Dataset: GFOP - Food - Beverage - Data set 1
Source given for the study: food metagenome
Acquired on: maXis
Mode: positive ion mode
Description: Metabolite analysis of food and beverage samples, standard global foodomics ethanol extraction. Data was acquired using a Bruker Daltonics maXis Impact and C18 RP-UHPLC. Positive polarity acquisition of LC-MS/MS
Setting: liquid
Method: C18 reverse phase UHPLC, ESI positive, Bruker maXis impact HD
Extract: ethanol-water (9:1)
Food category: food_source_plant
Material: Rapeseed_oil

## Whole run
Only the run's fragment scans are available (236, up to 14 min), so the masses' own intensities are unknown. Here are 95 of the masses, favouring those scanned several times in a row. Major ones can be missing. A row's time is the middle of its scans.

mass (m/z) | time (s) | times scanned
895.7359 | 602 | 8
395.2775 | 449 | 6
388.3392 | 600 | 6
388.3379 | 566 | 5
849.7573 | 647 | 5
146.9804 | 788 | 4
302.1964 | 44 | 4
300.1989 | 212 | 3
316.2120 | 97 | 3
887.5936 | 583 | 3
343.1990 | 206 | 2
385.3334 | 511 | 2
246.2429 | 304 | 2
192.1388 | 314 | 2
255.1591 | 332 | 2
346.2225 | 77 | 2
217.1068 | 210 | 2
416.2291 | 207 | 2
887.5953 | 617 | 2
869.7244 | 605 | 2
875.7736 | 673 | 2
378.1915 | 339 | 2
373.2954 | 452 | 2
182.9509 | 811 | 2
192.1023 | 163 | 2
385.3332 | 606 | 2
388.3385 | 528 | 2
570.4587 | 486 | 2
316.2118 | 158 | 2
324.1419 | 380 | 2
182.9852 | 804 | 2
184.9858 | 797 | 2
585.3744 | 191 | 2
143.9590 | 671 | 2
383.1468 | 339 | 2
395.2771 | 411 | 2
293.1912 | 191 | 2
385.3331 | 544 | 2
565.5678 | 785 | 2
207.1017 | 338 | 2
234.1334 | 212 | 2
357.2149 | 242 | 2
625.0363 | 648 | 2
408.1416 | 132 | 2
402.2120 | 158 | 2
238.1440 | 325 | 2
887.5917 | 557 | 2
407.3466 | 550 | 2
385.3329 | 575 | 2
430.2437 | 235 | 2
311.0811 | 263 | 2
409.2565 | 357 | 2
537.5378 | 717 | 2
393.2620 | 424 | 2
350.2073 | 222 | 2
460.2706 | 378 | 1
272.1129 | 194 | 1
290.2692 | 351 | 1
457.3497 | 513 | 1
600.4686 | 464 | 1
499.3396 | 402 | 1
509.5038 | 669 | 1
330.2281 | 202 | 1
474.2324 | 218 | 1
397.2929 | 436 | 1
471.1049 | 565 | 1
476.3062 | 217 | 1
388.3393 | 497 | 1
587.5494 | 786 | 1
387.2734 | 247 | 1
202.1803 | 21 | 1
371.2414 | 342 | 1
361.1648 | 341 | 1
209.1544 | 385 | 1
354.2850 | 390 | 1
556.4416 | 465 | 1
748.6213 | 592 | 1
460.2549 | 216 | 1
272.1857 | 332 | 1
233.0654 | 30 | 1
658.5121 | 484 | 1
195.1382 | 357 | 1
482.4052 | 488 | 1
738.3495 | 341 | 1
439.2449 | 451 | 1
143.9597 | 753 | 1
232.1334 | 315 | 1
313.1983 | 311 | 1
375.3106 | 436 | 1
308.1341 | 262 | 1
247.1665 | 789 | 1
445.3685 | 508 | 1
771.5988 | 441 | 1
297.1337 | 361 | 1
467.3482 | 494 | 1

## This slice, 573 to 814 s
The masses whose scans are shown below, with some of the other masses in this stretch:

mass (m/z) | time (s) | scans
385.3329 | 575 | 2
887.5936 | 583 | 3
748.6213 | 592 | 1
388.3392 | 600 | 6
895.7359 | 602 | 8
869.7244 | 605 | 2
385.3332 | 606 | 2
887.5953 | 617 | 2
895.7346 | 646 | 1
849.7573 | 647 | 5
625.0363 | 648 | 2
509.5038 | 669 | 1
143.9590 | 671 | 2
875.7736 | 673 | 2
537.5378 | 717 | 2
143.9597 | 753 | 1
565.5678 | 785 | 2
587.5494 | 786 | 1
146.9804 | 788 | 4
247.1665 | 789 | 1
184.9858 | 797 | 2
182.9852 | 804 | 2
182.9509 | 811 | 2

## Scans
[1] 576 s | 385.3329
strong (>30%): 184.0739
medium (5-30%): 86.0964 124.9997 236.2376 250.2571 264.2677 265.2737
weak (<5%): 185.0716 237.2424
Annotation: Formula candidates: C24H41N4+, score 0.15. Fragments with one fitting formula: 86.0964 C5H12N+.

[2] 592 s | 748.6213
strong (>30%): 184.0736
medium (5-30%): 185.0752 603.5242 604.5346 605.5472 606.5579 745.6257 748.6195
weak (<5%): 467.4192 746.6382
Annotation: [M+H]+ of PC O-34:0, C42H86NO7P (rule-based lipid annotation).
Peak assignments: 184.0736: C5H15NO4P+ | 605.5472: C39H73O4+ | 606.5579: C35H77NO4P+ | 748.6195: C42H87NO7P+ precursor

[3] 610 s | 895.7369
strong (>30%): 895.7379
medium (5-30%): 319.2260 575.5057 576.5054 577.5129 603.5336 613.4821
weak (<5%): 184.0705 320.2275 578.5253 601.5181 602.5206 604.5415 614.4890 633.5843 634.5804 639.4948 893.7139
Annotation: Not annotated.

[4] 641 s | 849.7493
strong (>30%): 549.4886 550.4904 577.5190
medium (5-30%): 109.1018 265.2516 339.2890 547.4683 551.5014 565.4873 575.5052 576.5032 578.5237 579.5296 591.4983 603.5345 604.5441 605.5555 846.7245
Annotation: Tentative composition C53H101O7+.
Peak assignments: 109.1018: C8H13+ | 265.2516: C18H33O+ | 339.2890: C21H39O3+ | 549.4886: C35H65O4+ | 551.5014: C35H67O4+ | 575.5052: C37H67O4+ | 577.5190: C37H69O4+ | 591.4983: C37H67O5+ | 603.5345: C39H71O4+

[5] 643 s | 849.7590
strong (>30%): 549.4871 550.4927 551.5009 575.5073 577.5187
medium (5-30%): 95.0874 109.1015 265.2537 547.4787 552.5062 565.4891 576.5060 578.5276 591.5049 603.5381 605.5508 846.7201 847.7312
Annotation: Tentative composition C53H101O7+.
Peak assignments: 109.1015: C8H13+ | 265.2537: C18H33O+ | 549.4871: C35H65O4+ | 551.5009: C35H67O4+ | 577.5187: C37H69O4+ | 603.5381: C39H71O4+ | 605.5508: C39H73O4+

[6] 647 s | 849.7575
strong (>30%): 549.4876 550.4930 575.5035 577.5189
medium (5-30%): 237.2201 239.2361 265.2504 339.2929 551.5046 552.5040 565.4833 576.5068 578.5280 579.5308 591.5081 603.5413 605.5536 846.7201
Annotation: Tentative composition C53H101O7+.
Peak assignments: 237.2201: C16H29O+ | 239.2361: C16H31O+ | 549.4876: C35H65O4+ | 551.5046: C35H67O4+ | 565.4833: C35H65O5+ | 575.5035: C37H67O4+ | 577.5189: C37H69O4+ | 605.5536: C39H73O4+

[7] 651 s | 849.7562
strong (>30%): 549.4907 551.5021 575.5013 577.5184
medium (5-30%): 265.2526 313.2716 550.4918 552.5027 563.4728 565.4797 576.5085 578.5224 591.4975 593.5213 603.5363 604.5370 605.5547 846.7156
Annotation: Tentative composition C53H101O7+.
Peak assignments: 265.2526: C18H33O+ | 313.2716: C19H37O3+ | 549.4907: C35H65O4+ | 551.5021: C35H67O4+ | 565.4797: C35H65O5+ | 575.5013: C37H67O4+ | 576.5085: C37H68O4+• | 577.5184: C37H69O4+ | 591.4975: C37H67O5+ | 603.5363: C39H71O4+

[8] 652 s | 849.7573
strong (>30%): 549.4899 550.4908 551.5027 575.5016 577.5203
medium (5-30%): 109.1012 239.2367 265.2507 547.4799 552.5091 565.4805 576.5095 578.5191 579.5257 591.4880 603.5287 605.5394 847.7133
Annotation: Tentative composition C53H101O7+.
Peak assignments: 109.1012: C8H13+ | 239.2367: C16H31O+ | 549.4899: C35H65O4+ | 551.5027: C35H67O4+ | 565.4805: C35H65O5+ | 575.5016: C37H67O4+ | 576.5095: C37H68O4+• | 577.5203: C37H69O4+

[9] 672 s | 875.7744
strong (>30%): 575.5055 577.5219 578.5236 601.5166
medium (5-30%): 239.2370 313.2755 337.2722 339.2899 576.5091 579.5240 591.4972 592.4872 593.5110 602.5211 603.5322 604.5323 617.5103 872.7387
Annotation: Likely formula C55H102O7 ([M+H]+, ion C55H103O7+).
Ranked candidates for C55H102O7 [M+H]+: CCCCCC=CCC=CCCCCCCCC(=O)OC(CO)COC(=O)CCCCCCCC(CCCCCCCCC)OC(=O)CCCCCCCCCCCCCCC 5% | CCCCCC=CCC=CCCCCCCCC(=O)OCC(CO)OC(=O)CCCCCC(CCCCCCCCCCC)OC(=O)CCCCCCCCCCCCCCC 4% | CCCCCC=CCC=CCCCCCCCC(=O)OC(CO)COC(=O)CCCCCC(CCCCCCCCCCC)OC(=O)CCCCCCCCCCCCCCC 4% | not listed 87%
Peak assignments: 239.2370: C16H31O+ | 313.2755: C19H37O3+ | 337.2722: C21H37O3+ | 339.2899: C21H39O3+ | 575.5055: C37H67O4+ | 577.5219: C37H69O4+ | 591.4972: C37H67O5+ | 593.5110: C37H69O5+ | 601.5166: C39H69O4+ | 603.5322: C39H71O4+ | 617.5103: C39H69O5+

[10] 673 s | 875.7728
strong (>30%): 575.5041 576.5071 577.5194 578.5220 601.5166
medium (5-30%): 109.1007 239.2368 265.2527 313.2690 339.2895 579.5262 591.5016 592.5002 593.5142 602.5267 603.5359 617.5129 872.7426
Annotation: Likely formula C55H102O7 ([M+H]+, ion C55H103O7+).
Ranked candidates for C55H102O7 [M+H]+: CCCCCC=CCC=CCCCCCCCC(=O)OC(CO)COC(=O)CCCCCCCC(CCCCCCCCC)OC(=O)CCCCCCCCCCCCCCC 5% | CCCCCC=CCC=CCCCCCCCC(=O)OCC(CO)OC(=O)CCCCCC(CCCCCCCCCCC)OC(=O)CCCCCCCCCCCCCCC 4% | CCCCCC=CCC=CCCCCCCCC(=O)OC(CO)COC(=O)CCCCCC(CCCCCCCCCCC)OC(=O)CCCCCCCCCCCCCCC 4% | not listed 87%
Peak assignments: 109.1007: C8H13+ | 239.2368: C16H31O+ | 265.2527: C18H33O+ | 339.2895: C21H39O3+ | 575.5041: C37H67O4+ | 577.5194: C37H69O4+ | 591.5016: C37H67O5+ | 593.5142: C37H69O5+ | 601.5166: C39H69O4+ | 602.5267: C39H70O4+• | 603.5359: C39H71O4+ | 617.5129: C39H69O5+

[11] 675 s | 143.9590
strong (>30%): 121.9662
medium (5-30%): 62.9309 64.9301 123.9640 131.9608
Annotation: Reads as inorganic or metal-containing ion.

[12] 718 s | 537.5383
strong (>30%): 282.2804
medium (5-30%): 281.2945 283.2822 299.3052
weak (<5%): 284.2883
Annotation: Tentatively N-[2-(hexadecanoylamino)ethyl]hexadecanamide, CCCCCCCCCCCCCCCC(=O)NCCNC(=O)CCCCCCCCCCCCCCC or a related isomer (C34H68N2O2, [M+H]+). Likely class: Fatty Acyls.
Peak assignments: 281.2945: C18H37N2+ | 282.2804: C18H36NO+ | 299.3052: C18H39N2O+

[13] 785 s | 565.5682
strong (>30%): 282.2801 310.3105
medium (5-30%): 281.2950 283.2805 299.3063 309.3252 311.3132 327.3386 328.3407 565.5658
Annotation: Tentatively N-[2-(hexadecanoylamino)ethyl]octadecanamide, CCCCCCCCCCCCCCCCCC(=O)NCCNC(=O)CCCCCCCCCCCCCCC or a related isomer (C36H72N2O2, [M+H]+). Likely class: Fatty Acyls.
Peak assignments: 281.2950: C18H37N2+ | 282.2801: C18H36NO+ | 299.3063: C18H39N2O+ | 309.3252: C20H41N2+ | 310.3105: C20H40NO+ | 327.3386: C20H43N2O+ | 565.5658: C36H73N2O2+ precursor

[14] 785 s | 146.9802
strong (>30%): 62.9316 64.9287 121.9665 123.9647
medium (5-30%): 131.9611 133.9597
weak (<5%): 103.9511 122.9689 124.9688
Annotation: Reads as inorganic or metal-containing ion.

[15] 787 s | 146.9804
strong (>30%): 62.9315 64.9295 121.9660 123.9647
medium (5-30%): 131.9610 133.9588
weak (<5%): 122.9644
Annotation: Reads as inorganic or metal-containing ion.

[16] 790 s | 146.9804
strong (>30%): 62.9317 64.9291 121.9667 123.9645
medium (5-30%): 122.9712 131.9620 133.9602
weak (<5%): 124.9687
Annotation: Reads as inorganic or metal-containing ion.

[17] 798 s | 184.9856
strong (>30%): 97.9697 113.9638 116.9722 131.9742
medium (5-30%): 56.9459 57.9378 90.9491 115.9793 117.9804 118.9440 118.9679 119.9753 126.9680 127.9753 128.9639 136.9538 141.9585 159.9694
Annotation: Reads as inorganic or metal-containing ion. A better scan would help confirm this.

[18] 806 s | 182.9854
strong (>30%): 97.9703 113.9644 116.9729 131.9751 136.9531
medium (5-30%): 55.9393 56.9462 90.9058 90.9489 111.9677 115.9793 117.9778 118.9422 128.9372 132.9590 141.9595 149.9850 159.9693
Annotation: Reads as inorganic or metal-containing ion.

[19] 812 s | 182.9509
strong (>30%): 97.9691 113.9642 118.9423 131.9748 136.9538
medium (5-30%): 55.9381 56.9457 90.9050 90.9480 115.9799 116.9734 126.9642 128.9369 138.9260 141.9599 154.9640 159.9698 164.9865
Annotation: Reads as inorganic or metal-containing ion.

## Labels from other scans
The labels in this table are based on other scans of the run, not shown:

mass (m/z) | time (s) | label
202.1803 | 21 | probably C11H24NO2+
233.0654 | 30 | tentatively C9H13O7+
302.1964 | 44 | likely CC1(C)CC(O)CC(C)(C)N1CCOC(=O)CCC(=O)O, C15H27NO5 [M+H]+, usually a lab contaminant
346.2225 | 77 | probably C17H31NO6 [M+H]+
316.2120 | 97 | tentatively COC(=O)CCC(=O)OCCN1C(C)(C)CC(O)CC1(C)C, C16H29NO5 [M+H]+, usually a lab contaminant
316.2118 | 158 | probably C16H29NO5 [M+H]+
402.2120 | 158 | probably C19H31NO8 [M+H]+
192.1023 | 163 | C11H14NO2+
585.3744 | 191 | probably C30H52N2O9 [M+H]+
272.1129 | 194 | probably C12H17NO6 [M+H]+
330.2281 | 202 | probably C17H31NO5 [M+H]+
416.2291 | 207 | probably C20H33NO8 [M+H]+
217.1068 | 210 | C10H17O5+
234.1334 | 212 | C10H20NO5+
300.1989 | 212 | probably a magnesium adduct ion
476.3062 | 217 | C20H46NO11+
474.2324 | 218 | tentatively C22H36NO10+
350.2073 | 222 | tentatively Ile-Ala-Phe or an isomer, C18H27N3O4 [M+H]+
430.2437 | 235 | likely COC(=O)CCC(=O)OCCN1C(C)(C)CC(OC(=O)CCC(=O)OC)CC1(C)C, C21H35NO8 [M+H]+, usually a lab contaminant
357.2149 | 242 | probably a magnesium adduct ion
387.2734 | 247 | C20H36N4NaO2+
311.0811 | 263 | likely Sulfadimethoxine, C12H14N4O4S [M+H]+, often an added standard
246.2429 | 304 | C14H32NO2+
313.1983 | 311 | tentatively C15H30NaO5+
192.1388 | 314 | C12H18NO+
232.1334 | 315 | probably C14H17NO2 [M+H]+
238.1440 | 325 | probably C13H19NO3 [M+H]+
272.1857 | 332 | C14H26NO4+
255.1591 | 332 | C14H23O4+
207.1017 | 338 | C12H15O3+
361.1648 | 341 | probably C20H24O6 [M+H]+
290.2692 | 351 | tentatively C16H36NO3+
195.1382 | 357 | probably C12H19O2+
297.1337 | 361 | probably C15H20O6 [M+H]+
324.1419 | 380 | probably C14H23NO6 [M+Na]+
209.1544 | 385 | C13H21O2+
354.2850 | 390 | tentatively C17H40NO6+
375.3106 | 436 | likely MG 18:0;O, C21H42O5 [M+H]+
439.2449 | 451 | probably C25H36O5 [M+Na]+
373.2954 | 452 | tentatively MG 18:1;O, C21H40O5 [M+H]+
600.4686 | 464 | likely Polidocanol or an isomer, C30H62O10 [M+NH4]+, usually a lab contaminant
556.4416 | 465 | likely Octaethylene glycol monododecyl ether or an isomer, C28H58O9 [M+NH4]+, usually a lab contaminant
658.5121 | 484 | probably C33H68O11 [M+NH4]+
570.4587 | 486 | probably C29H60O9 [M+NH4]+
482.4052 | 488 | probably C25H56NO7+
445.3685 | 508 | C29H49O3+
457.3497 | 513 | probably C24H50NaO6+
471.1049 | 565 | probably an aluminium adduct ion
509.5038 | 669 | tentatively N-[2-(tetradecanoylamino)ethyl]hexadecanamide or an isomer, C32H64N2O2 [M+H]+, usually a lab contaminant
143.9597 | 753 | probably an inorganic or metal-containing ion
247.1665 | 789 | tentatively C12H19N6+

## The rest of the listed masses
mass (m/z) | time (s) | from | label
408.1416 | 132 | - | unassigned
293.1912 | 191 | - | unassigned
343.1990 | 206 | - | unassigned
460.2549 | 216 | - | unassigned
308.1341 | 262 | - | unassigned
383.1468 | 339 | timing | probably [M+Na]+ of the molecule that gives 361.1648 (C20H24O6)
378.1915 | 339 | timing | probably [M+NH4]+ of the molecule that gives 361.1648 (C20H24O6)
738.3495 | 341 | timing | probably [2M+NH4]+ of the molecule that gives 361.1648 (C20H24O6)
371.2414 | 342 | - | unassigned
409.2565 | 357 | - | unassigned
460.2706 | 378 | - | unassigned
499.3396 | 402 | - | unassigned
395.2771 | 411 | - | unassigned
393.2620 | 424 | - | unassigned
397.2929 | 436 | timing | probably [M+Na]+ of the molecule that gives 375.3106 (likely MG 18:0;O)
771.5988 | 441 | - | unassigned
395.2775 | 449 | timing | probably [M+Na]+ of the molecule that gives 373.2954 (tentatively MG 18:1;O)
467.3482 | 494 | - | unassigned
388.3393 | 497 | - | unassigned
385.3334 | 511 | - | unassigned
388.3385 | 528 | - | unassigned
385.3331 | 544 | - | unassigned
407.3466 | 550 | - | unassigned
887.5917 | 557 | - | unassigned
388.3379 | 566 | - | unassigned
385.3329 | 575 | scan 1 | unassigned
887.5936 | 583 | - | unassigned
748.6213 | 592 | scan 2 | PC O-34:0, C42H86NO7P [M+H]+
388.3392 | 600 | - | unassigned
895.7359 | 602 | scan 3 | unassigned
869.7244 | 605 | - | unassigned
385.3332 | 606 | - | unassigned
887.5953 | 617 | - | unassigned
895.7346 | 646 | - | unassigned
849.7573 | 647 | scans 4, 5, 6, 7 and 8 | tentatively C53H101O7+
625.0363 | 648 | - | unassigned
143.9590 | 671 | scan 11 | probably an inorganic or metal-containing ion
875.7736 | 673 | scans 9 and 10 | probably C55H102O7 [M+H]+
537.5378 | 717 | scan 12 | tentatively N-[2-(hexadecanoylamino)ethyl]hexadecanamide or an isomer, C34H68N2O2 [M+H]+, usually a lab contaminant
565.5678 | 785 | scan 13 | tentatively N-[2-(hexadecanoylamino)ethyl]octadecanamide or an isomer, C36H72N2O2 [M+H]+, usually a lab contaminant
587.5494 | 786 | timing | probably [M+Na]+ of the molecule that gives 565.5678 (tentatively N-[2-(hexadecanoylamino)ethyl]octadecanamide or an isomer), usually a lab contaminant
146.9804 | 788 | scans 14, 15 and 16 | probably an inorganic or metal-containing ion
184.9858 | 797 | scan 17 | probably an inorganic or metal-containing ion
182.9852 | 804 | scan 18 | probably an inorganic or metal-containing ion
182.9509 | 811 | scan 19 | probably an inorganic or metal-containing ion

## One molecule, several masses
- At 341 s, 4 masses probably come from one molecule, C20H24O6: 361.1648 [M+H]+, 383.1468 [M+Na]+, 378.1915 [M+NH4]+ and 738.3495 [2M+NH4]+.
- At 436 s, 2 masses probably come from one molecule, likely MG 18:0;O (C21H42O5): 375.3106 [M+H]+ and 397.2929 [M+Na]+.
- At 452 s, 2 masses probably come from one molecule, tentatively MG 18:1;O (C21H40O5): 373.2954 [M+H]+ and 395.2775 [M+Na]+.
- At 785 s, 2 masses probably come from one molecule, tentatively N-[2-(hexadecanoylamino)ethyl]octadecanamide or an isomer (C36H72N2O2), usually a lab contaminant: 565.5678 [M+H]+ and 587.5494 [M+Na]+.